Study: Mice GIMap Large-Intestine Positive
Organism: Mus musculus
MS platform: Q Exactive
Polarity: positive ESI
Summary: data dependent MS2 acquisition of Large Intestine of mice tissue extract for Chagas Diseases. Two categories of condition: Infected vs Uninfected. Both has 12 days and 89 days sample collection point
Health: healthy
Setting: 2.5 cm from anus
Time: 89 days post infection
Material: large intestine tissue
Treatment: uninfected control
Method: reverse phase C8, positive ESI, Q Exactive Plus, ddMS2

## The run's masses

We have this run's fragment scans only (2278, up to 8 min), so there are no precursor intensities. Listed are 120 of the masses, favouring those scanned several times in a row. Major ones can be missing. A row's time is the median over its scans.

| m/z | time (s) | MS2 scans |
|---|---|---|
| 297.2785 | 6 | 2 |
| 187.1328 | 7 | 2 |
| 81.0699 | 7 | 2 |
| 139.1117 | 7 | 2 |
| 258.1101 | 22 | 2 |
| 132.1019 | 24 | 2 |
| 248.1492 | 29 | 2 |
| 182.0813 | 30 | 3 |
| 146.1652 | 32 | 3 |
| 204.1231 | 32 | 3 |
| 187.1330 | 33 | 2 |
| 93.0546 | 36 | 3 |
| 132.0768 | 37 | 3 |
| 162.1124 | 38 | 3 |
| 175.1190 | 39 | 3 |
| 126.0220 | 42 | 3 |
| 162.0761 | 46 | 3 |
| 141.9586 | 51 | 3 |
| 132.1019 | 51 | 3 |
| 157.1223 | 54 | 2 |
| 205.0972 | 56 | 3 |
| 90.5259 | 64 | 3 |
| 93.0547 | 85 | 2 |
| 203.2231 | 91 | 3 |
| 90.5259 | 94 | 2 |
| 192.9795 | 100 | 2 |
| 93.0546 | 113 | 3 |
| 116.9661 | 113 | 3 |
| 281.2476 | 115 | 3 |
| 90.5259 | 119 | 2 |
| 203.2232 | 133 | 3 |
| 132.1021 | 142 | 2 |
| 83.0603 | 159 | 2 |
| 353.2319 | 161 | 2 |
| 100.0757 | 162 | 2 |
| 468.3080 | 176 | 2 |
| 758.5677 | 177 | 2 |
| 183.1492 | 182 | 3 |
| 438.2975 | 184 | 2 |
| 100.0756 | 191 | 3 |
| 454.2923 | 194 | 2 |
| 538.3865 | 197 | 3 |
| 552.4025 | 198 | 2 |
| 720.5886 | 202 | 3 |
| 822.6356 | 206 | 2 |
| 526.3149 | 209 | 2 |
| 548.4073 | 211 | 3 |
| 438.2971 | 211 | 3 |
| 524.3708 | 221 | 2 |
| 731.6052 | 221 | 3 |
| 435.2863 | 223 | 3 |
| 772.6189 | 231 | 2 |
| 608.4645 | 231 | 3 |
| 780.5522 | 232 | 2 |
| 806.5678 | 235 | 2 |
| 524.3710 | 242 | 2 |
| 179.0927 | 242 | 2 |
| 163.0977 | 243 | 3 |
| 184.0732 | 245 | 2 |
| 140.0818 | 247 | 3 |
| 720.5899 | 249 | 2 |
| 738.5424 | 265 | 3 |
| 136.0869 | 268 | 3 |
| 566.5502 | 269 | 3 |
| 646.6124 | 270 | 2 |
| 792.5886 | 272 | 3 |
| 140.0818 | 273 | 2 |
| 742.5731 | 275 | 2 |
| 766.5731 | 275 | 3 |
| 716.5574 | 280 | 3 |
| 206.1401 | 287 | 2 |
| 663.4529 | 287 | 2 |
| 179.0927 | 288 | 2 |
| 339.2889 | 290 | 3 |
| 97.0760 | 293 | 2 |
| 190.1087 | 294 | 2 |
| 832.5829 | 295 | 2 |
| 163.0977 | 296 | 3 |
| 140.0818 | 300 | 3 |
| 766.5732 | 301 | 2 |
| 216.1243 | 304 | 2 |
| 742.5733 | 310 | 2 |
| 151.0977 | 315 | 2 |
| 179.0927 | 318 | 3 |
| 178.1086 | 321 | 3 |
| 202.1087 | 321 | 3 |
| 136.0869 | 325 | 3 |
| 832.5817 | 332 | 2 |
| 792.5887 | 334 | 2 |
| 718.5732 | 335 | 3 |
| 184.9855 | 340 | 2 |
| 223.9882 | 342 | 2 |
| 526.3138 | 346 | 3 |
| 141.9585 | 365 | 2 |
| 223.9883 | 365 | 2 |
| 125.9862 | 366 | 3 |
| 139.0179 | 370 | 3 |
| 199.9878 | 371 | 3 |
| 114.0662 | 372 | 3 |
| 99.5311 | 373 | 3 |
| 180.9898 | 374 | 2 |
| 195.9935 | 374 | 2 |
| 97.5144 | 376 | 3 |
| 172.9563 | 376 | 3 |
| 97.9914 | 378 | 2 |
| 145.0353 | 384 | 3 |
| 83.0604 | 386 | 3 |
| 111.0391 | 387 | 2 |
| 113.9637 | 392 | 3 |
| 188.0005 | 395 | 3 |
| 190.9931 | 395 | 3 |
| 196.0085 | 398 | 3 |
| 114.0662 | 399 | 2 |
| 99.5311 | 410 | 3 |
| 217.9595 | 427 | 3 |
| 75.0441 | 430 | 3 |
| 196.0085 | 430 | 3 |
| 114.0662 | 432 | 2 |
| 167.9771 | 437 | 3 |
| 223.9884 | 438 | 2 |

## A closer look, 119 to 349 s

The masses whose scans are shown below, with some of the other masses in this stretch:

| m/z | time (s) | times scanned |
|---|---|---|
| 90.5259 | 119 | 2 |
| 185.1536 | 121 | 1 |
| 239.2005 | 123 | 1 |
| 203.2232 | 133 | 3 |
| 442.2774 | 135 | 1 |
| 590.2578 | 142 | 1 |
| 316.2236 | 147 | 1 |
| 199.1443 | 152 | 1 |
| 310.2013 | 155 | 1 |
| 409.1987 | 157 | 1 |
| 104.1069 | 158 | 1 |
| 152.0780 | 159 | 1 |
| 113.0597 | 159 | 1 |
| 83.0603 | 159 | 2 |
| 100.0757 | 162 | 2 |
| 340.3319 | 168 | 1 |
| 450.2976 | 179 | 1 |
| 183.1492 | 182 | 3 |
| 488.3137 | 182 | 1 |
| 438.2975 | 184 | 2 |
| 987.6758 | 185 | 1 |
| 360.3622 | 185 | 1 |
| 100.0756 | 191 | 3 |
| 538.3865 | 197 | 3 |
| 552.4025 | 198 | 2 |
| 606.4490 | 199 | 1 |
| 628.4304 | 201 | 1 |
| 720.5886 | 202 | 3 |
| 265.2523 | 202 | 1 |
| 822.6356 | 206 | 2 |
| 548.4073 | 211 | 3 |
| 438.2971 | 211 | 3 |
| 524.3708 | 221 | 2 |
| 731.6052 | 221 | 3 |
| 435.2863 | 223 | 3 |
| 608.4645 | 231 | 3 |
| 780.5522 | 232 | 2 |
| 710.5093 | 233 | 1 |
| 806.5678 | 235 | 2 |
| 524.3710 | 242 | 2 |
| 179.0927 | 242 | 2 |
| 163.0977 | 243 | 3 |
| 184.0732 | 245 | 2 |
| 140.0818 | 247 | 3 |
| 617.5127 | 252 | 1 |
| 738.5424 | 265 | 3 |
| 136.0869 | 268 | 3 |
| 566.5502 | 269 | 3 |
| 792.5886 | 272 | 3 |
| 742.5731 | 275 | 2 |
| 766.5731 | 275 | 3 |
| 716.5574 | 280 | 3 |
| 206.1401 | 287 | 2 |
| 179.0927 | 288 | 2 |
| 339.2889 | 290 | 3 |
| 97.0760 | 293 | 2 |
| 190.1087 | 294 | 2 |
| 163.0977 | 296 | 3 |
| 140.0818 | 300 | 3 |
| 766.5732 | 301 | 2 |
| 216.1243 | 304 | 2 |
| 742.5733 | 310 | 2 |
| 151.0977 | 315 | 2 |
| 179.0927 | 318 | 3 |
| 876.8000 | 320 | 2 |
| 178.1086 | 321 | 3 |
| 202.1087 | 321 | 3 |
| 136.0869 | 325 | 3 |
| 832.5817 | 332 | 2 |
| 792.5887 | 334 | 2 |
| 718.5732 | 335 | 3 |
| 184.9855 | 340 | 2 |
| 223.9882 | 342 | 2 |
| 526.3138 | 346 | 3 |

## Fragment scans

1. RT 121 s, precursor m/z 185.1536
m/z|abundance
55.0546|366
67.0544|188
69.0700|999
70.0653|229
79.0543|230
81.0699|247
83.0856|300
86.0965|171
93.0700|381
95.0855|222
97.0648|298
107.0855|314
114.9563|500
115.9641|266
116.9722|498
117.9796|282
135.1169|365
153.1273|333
Neutral losses: CH4O to 153.1273. Fragments with one fitting formula: 153.1273 C10H17O+, 97.0648 C6H9O+, 95.0855 C7H11+, 83.0856 C6H11+, 81.0699 C6H9+, 69.0700 C5H9+, 67.0544 C5H7+, 55.0546 C4H7+. No confident formula. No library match.

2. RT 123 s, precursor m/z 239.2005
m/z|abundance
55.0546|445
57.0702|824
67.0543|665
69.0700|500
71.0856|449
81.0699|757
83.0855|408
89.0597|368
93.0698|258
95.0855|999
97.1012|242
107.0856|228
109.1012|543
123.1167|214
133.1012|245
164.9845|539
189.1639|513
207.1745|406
Composition C15H27O2+; not identified further. Confidence 1.00.
Peak formulas, by exact mass: 207.1745 = C14H23O+; 189.1639 = C14H21+; 123.1167 = C9H15+; 109.1012 = C8H13+; 107.0856 = C8H11+; 97.1012 = C7H13+; 95.0855 = C7H11+; 93.0698 = C7H9+; 83.0855 = C6H11+; 81.0699 = C6H9+; 71.0856 = C5H11+; 69.0700 = C5H9+; 67.0543 = C5H7+; 57.0702 = C4H9+; 55.0546 = C4H7+

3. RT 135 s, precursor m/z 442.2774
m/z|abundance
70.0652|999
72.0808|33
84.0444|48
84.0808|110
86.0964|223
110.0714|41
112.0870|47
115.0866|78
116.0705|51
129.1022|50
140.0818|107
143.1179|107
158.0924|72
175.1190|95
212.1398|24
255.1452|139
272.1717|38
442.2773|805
C19H36N7O5+; most likely C19H35N7O5 as [M+H]+. No structure assigned. Confidence 0.99.
Peak formulas, by exact mass: 442.2773 = precursor; 255.1452 = C11H19N4O3+; 175.1190 = C6H15N4O2+; 158.0924 = C6H12N3O2+; 143.1179 = C7H15N2O+; 140.0818 = C6H10N3O+; 129.1022 = C6H13N2O+; 116.0705 = C5H10NO2+; 115.0866 = C5H11N2O+; 112.0870 = C5H10N3+; 110.0714 = C5H8N3+; 86.0964 = C5H12N+; 84.0808 = C5H10N+; 84.0444 = C4H6NO+; 70.0652 = C4H8N+

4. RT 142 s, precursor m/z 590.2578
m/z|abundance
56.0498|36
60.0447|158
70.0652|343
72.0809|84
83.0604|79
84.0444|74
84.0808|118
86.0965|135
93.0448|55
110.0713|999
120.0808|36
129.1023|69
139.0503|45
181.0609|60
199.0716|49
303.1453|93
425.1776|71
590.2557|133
C26H36N7O9+; most likely C26H35N7O9 as [M+H]+. No structure assigned. Confidence 0.93. Likely class: Polypeptides.
Peak formulas, by exact mass: 590.2557 = precursor; 425.1776 = C17H25N6O7+; 303.1453 = C15H19N4O3+; 199.0716 = C8H11N2O4+; 181.0609 = C8H9N2O3+; 139.0503 = C6H7N2O2+; 129.1023 = C6H13N2O+; 110.0713 = C5H8N3+; 93.0448 = C5H5N2+; 86.0965 = C5H12N+; 84.0808 = C5H10N+; 84.0444 = C4H6NO+; 83.0604 = C4H7N2+; 72.0809 = C4H10N+; 70.0652 = C4H8N+; 60.0447 = C2H6NO+
Candidates for C26H35N7O9 [M+H]+, with the chance of each: 0.04 CC(NC(=O)C(NC(=O)C(N)CC(=O)O)C(C)O)C(=O)NC(Cc1cnc[nH]1)C(=O)NC(Cc1ccccc1)C(=O)O (in silico); 0.03 CC(NC(=O)C(CCC(=O)O)NC(=O)C(N)CO)C(=O)NC(Cc1cnc[nH]1)C(=O)NC(Cc1ccccc1)C(=O)O (in silico); 0.03 CC(NC(=O)C(CO)NC(=O)C(N)CCC(=O)O)C(=O)NC(Cc1cnc[nH]1)C(=O)NC(Cc1ccccc1)C(=O)O (in silico); 0.90 other

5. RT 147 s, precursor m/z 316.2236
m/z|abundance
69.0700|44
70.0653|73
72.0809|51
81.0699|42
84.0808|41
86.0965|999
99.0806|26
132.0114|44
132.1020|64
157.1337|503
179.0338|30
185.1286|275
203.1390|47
[M+H]+ of C15H29N3O4; a weak lead is Ala-Leu-Ile, CCC(C)C(NC(=O)C(CC(C)C)NC(=O)C(C)N)C(=O)O or something close to it. Confidence 0.51.
Peak formulas, by exact mass: 203.1390 = C9H19N2O3+; 185.1286 = C9H17N2O2+; 157.1337 = C8H17N2O+; 132.1020 = C6H14NO2+; 86.0965 = C5H12N+; 84.0808 = C5H10N+; 81.0699 = C6H9+; 72.0809 = C4H10N+; 70.0653 = C4H8N+; 69.0700 = C5H9+

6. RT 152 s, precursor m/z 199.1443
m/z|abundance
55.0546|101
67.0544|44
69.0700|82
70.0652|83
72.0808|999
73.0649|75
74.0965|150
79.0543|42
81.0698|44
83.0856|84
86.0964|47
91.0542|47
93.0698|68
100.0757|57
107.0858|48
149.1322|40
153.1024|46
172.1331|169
Tentative composition C10H19N2O2+. Confidence 0.65.
Peak formulas, by exact mass: 172.1331 = C9H18NO2+; 153.1024 = C8H13N2O+; 107.0858 = C8H11+; 100.0757 = C5H10NO+; 93.0698 = C7H9+; 91.0542 = C7H7+; 86.0964 = C5H12N+; 83.0856 = C6H11+; 81.0698 = C6H9+; 79.0543 = C6H7+; 74.0965 = C4H12N+; 73.0649 = C4H9O+; 72.0808 = C4H10N+; 70.0652 = C4H8N+; 69.0700 = C5H9+; 67.0544 = C5H7+; 55.0546 = C4H7+

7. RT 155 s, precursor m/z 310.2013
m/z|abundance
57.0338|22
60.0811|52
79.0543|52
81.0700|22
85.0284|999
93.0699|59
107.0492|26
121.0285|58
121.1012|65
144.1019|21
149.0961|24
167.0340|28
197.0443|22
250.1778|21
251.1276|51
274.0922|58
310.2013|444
Lipid: CAR 10:3 (C17H27NO4, [M+H]+).
Peak formulas, by exact mass: 310.2013 = precursor; 251.1276 = C14H19O4+; 121.1012 = C9H13+; 121.0285 = C7H5O2+; 93.0699 = C7H9+; 85.0284 = C4H5O2+; 79.0543 = C6H7+; 60.0811 = C3H10N+

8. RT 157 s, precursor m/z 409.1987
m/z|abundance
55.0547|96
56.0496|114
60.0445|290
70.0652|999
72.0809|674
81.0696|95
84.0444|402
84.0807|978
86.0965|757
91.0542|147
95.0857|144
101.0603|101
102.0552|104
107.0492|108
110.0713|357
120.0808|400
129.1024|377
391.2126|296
Fragments with one fitting formula: 129.1024 C6H13N2O+, 120.0808 C8H10N+, 110.0713 C5H8N3+, 107.0492 C7H7O+, 102.0552 C4H8NO2+, 101.0603 C5H9O2+, 95.0857 C7H11+, 91.0542 C7H7+, 86.0965 C5H12N+, 84.0807 C5H10N+, 84.0444 C4H6NO+, 81.0696 C6H9+, 72.0809 C4H10N+, 70.0652 C4H8N+, 60.0445 C2H6NO+, 56.0496 C3H6N+, 55.0547 C4H7+. No confident formula. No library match.

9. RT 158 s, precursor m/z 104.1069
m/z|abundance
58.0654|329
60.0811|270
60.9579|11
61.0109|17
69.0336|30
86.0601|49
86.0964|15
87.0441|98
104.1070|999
[M]+ of C5H14NO; a weak lead is Choline, C[N+](C)(C)CCO or something close to it. Confidence 0.67. Likely class: Organonitrogen compounds.
Peak formulas, by exact mass: 104.1070 = precursor; 86.0964 = C5H12N+; 60.0811 = C3H10N+; 58.0654 = C3H8N+
Candidates for C5H14NO [M]+, with the chance of each: 0.47 Choline, C[N+](C)(C)CCO; 0.53 other

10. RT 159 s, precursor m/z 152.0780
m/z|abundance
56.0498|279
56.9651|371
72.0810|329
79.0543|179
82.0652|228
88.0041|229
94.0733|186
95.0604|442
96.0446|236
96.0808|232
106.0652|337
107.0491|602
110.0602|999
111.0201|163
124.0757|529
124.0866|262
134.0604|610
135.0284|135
Fragments with one fitting formula: 82.0652 C5H8N+, 72.0810 C4H10N+, 56.0498 C3H6N+. No confident formula. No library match.

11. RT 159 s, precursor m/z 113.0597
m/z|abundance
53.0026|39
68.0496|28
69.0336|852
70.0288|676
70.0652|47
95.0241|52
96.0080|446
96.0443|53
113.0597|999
Composition C6H9O2+; not identified further.

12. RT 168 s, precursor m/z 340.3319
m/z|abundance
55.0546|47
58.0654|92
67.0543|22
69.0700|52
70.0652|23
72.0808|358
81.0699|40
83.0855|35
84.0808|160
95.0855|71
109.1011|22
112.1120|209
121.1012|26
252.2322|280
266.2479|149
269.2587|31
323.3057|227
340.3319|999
C20H42N3O+; most likely C20H41N3O as [M+H]+. No structure assigned. Confidence 0.96.
Peak formulas, by exact mass: 340.3319 = precursor; 323.3057 = C20H39N2O+; 269.2587 = C16H33N2O+; 266.2479 = C17H32NO+; 252.2322 = C16H30NO+; 121.1012 = C9H13+; 112.1120 = C7H14N+; 109.1011 = C8H13+; 95.0855 = C7H11+; 84.0808 = C5H10N+; 83.0855 = C6H11+; 81.0699 = C6H9+; 72.0808 = C4H10N+; 70.0652 = C4H8N+; 69.0700 = C5H9+; 67.0543 = C5H7+; 58.0654 = C3H8N+; 55.0546 = C4H7+

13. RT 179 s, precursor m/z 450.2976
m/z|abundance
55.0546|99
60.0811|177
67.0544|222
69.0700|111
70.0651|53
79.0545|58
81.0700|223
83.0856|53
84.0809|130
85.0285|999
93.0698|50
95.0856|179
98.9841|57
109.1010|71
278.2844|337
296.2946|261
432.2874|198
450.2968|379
Tentative composition C22H45NO6P+. This ion alone may not settle the call. Confidence 0.89.
Peak formulas, by exact mass: 450.2968 = precursor; 432.2874 = C22H43NO5P+; 296.2946 = C19H38NO+; 278.2844 = C19H36N+; 109.1010 = C8H13+; 98.9841 = H4O4P+; 95.0856 = C7H11+; 93.0698 = C7H9+; 85.0285 = C4H5O2+; 84.0809 = C5H10N+; 83.0856 = C6H11+; 81.0700 = C6H9+; 79.0545 = C6H7+; 70.0651 = C4H8N+; 69.0700 = C5H9+; 67.0544 = C5H7+; 60.0811 = C3H10N+; 55.0546 = C4H7+

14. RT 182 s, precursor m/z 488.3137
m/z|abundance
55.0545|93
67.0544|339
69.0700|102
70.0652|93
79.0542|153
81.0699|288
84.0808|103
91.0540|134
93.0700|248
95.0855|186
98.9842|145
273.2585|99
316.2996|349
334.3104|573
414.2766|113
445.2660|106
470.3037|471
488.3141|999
C25H47NO6P+; most likely C25H46NO6P as [M+H]+. No structure assigned. Confidence 0.85.
Peak formulas, by exact mass: 488.3141 = precursor; 470.3037 = C25H45NO5P+; 414.2766 = C22H41NO4P+; 334.3104 = C22H40NO+; 316.2996 = C22H38N+; 273.2585 = C20H33+; 98.9842 = H4O4P+; 95.0855 = C7H11+; 93.0700 = C7H9+; 91.0540 = C7H7+; 84.0808 = C5H10N+; 81.0699 = C6H9+; 79.0542 = C6H7+; 70.0652 = C4H8N+; 69.0700 = C5H9+; 67.0544 = C5H7+; 55.0545 = C4H7+
Candidates for C25H46NO6P [M+H]+, with the chance of each: 0.14 CCCCCC=CCC=CCC=CCC=CCCCCNCCOP(=O)(O)OCC(O)CO (in silico); 0.06 CCCCCC=CCC=CCCCCCCCCC#COCC(O)COP(=O)(O)OCCN; 0.80 other

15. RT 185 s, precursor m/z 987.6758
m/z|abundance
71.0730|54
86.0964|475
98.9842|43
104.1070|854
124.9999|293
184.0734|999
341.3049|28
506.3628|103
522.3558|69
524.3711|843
Fragments with one fitting formula: 104.1070 C5H14NO+, 86.0964 C5H12N+. No confident formula. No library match.

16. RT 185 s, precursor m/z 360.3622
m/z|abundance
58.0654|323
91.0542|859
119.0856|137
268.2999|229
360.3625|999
C25H46N+; most likely C25H46N as [M]+. No structure assigned. Confidence 0.96.
Peak formulas, by exact mass: 360.3625 = precursor; 268.2999 = C18H38N+; 119.0856 = C9H11+; 91.0542 = C7H7+; 58.0654 = C3H8N+
Candidates for C25H46N [M]+, with the chance of each: 0.49 (4-ethylphenyl)methyl-dimethyl-tetradecylazanium, CCCCCCCCCCCCCC[N+](C)(C)Cc1ccc(CC)cc1; 0.13 Cetalkonium, CCCCCCCCCCCCCCCC[N+](C)(C)Cc1ccccc1; 0.38 other

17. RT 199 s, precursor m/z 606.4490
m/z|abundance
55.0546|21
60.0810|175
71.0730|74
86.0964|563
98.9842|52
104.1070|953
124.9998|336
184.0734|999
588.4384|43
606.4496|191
[M+H]+ of LPC 24:1, C32H64NO7P (rule-based lipid annotation). Double-bond position and branching are not determined.
Peak formulas, by exact mass: 606.4496 = precursor; 588.4384 = C32H63NO6P+; 184.0734 = C5H15NO4P+; 124.9998 = C2H6O4P+; 104.1070 = C5H14NO+; 98.9842 = H4O4P+; 86.0964 = C5H12N+; 60.0810 = C3H10N+

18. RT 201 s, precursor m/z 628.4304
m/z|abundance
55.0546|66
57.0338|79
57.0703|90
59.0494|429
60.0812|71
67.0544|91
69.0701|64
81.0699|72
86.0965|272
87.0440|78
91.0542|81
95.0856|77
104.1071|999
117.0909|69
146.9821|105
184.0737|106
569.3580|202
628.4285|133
Appears at about the same time as scan 17, and together they fit one molecule, C32H64NO7P, as [M+H]+ there and [M+Na]+ here. Probably LPC 24:1, C32H64NO7P, as [M+Na]+. Confidence 0.89.
Peak formulas, by exact mass: 628.4285 = precursor; 569.3580 = C29H55NaO7P+; 146.9821 = C2H5NaO4P+; 117.0909 = C6H13O2+; 104.1071 = C5H14NO+; 95.0856 = C7H11+; 91.0542 = C7H7+; 87.0440 = C4H7O2+; 86.0965 = C5H12N+; 81.0699 = C6H9+; 69.0701 = C5H9+; 67.0544 = C5H7+; 60.0812 = C3H10N+; 59.0494 = C3H7O+; 57.0703 = C4H9+; 57.0338 = C3H5O+; 55.0546 = C4H7+

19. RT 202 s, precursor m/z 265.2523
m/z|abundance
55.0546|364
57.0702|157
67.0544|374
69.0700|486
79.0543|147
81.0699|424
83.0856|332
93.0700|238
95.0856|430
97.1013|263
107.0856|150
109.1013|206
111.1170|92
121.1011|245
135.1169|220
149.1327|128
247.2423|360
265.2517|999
[M+H-H2O]+ of FA 18:1, C18H34O2; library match, given at the level the spectrum supports. The chain is known only by its carbons and double bonds.
Peak formulas, by exact mass: 265.2517 = precursor; 247.2423 = C18H31+; 149.1327 = C11H17+; 135.1169 = C10H15+; 121.1011 = C9H13+; 111.1170 = C8H15+; 109.1013 = C8H13+; 107.0856 = C8H11+; 97.1013 = C7H13+; 95.0856 = C7H11+; 93.0700 = C7H9+; 83.0856 = C6H11+; 81.0699 = C6H9+; 79.0543 = C6H7+; 69.0700 = C5H9+; 67.0544 = C5H7+; 57.0702 = C4H9+; 55.0546 = C4H7+

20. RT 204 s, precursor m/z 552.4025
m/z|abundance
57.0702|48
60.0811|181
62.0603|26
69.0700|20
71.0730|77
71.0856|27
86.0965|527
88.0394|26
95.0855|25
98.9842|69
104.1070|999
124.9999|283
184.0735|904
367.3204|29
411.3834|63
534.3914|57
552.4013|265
Composition C28H59NO7P+; not identified further. Confidence 1.00. Likely class: Glycerophospholipids.
Peak formulas, by exact mass: 552.4013 = precursor; 534.3914 = C28H57NO6P+; 411.3834 = C26H51O3+; 184.0735 = C5H15NO4P+; 124.9999 = C2H6O4P+; 104.1070 = C5H14NO+; 98.9842 = H4O4P+; 86.0965 = C5H12N+; 60.0811 = C3H10N+; 57.0702 = C4H9+

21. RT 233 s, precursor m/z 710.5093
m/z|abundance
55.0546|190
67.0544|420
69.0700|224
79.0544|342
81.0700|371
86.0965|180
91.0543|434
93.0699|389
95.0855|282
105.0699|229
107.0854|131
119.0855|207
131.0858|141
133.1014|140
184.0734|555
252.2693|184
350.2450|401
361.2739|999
ether phosphatidylcholine; PC O-32:5; C40H72NO7P; [M+H]+. Only the total of carbons and double bonds is known.
Peak formulas, by exact mass: 361.2739 = C23H37O3+; 350.2450 = C17H37NO4P+; 252.2693 = C17H34N+; 184.0734 = C5H15NO4P+; 133.1014 = C10H13+; 131.0858 = C10H11+; 119.0855 = C9H11+; 107.0854 = C8H11+; 105.0699 = C8H9+; 95.0855 = C7H11+; 93.0699 = C7H9+; 91.0543 = C7H7+; 86.0965 = C5H12N+; 81.0700 = C6H9+; 79.0544 = C6H7+; 69.0700 = C5H9+; 67.0544 = C5H7+; 55.0546 = C4H7+

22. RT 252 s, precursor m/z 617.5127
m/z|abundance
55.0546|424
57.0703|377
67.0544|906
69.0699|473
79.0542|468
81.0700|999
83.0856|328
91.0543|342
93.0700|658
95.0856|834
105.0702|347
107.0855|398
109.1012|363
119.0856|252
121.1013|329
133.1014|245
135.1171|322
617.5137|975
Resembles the [M+H]+ spectrum of DG 36:2 (m/z 621.5453); the precursor differs by -H4. Likely C39H68O5, observed as [M+H]+. Suggests four fewer hydrogens (two more double bonds or rings). Treat the relationship as a lead only.
Peak formulas, by exact mass: 617.5137 = precursor; 135.1171 = C10H15+; 133.1014 = C10H13+; 121.1013 = C9H13+; 119.0856 = C9H11+; 109.1012 = C8H13+; 107.0855 = C8H11+; 105.0702 = C8H9+; 95.0856 = C7H11+; 93.0700 = C7H9+; 91.0543 = C7H7+; 83.0856 = C6H11+; 81.0700 = C6H9+; 79.0542 = C6H7+; 69.0699 = C5H9+; 67.0544 = C5H7+; 57.0703 = C4H9+; 55.0546 = C4H7+

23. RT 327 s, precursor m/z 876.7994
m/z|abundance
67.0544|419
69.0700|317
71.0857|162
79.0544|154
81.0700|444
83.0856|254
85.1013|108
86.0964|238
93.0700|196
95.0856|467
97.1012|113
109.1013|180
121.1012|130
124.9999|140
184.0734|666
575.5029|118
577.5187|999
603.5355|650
Precursor ion composition C55H106NO6+; no structure assigned.
Peak formulas, by exact mass: 603.5355 = C39H71O4+; 577.5187 = C37H69O4+; 575.5029 = C37H67O4+; 121.1012 = C9H13+; 109.1013 = C8H13+; 97.1012 = C7H13+; 95.0856 = C7H11+; 93.0700 = C7H9+; 86.0964 = C5H12N+; 85.1013 = C6H13+; 83.0856 = C6H11+; 81.0700 = C6H9+; 79.0544 = C6H7+; 71.0857 = C5H11+; 69.0700 = C5H9+; 67.0544 = C5H7+

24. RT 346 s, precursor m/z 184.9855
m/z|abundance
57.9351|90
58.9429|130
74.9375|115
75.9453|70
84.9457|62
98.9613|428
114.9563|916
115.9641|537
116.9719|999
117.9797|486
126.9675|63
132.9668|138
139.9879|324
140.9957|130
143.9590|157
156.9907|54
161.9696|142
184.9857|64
Likely inorganic or metal-containing ion. Confidence 0.80.

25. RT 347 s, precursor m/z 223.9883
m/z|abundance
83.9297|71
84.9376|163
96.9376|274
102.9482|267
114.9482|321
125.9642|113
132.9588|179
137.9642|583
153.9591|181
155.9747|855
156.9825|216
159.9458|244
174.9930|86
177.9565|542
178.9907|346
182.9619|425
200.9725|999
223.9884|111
Likely inorganic or metal-containing ion. Confidence 0.80.

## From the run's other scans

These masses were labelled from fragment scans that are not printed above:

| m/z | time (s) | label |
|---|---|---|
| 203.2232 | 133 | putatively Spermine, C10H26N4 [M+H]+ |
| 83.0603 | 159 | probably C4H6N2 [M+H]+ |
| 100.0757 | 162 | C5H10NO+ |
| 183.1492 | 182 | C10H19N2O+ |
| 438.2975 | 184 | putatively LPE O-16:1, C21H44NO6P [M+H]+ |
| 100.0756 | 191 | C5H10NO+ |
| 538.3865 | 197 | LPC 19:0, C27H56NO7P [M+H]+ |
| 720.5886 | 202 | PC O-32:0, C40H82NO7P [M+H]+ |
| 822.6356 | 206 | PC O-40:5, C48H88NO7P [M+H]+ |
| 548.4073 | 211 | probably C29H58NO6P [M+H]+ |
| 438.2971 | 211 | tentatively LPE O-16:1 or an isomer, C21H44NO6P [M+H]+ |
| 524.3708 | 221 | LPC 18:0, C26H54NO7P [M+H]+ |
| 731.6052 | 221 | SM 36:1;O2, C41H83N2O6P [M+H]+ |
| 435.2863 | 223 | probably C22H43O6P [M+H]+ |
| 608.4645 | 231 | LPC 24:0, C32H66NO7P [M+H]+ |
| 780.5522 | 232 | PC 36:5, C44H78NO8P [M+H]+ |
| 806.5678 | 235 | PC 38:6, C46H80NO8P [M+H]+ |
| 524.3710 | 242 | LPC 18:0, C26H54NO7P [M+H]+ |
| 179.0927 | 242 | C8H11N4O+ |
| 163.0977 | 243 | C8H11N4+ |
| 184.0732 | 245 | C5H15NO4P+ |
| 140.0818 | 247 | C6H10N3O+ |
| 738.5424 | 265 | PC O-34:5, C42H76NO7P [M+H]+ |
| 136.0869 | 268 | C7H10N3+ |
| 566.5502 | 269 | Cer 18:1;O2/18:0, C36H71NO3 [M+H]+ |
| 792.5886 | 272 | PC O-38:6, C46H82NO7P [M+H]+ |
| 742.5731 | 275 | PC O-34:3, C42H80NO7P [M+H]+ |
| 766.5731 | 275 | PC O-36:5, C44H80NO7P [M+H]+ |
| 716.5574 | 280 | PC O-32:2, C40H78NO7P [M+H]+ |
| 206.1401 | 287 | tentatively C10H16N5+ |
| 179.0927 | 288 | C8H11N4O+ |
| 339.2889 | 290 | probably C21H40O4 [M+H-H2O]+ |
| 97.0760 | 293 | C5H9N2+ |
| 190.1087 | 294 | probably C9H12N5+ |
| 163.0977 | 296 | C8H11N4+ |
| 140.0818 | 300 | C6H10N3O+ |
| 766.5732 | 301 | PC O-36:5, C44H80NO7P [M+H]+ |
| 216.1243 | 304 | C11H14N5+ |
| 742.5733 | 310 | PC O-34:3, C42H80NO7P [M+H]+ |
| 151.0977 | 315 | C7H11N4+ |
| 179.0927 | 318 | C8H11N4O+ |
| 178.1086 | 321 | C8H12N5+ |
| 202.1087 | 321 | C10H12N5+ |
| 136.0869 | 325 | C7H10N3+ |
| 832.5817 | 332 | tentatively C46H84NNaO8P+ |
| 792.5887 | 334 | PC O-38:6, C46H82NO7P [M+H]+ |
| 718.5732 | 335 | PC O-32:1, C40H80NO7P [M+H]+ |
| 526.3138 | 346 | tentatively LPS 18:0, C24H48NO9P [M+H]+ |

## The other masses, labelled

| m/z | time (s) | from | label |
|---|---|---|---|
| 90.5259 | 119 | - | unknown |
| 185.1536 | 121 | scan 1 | unknown |
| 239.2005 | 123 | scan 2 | C15H27O2+ |
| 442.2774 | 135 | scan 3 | probably C19H35N7O5 [M+H]+ |
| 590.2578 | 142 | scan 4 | probably C26H35N7O9 [M+H]+ |
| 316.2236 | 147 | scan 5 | tentatively Ala-Leu-Ile or an isomer, C15H29N3O4 [M+H]+ |
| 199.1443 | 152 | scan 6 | tentatively C10H19N2O2+ |
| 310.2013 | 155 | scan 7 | CAR 10:3, C17H27NO4 [M+H]+ |
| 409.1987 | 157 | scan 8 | unknown |
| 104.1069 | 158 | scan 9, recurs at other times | tentatively Choline or an isomer, C5H14NO [M]+ (perhaps background, or a peak's tail) |
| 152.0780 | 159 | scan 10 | unknown |
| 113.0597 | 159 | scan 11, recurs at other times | probably C6H9O2+ (perhaps background, or a peak's tail) |
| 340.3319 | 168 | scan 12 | probably C20H41N3O [M+H]+ |
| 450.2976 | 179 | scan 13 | tentatively C22H45NO6P+ |
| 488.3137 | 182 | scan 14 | probably C25H46NO6P [M+H]+ |
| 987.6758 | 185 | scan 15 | unknown |
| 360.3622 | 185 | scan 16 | probably C25H46N [M]+ |
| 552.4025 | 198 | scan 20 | C28H59NO7P+ |
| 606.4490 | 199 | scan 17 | LPC 24:1, C32H64NO7P [M+H]+ |
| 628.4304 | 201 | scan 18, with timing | probably [M+Na]+ of the molecule that gives 606.4490 (LPC 24:1) |
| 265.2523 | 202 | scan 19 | putatively FA 18:1, C18H34O2 [M+H-H2O]+ |
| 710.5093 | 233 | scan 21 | PC O-32:5, C40H72NO7P [M+H]+ |
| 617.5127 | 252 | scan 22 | probably C39H68O5 [M+H]+ |
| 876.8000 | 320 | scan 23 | C55H106NO6+ |
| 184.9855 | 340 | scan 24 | probably an inorganic or metal-containing ion |
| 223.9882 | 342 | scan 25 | probably an inorganic or metal-containing ion |

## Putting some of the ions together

- At 199 s, 2 masses probably come from one molecule, LPC 24:1 (C32H64NO7P): 606.4490 [M+H]+ and 628.4304 [M+Na]+.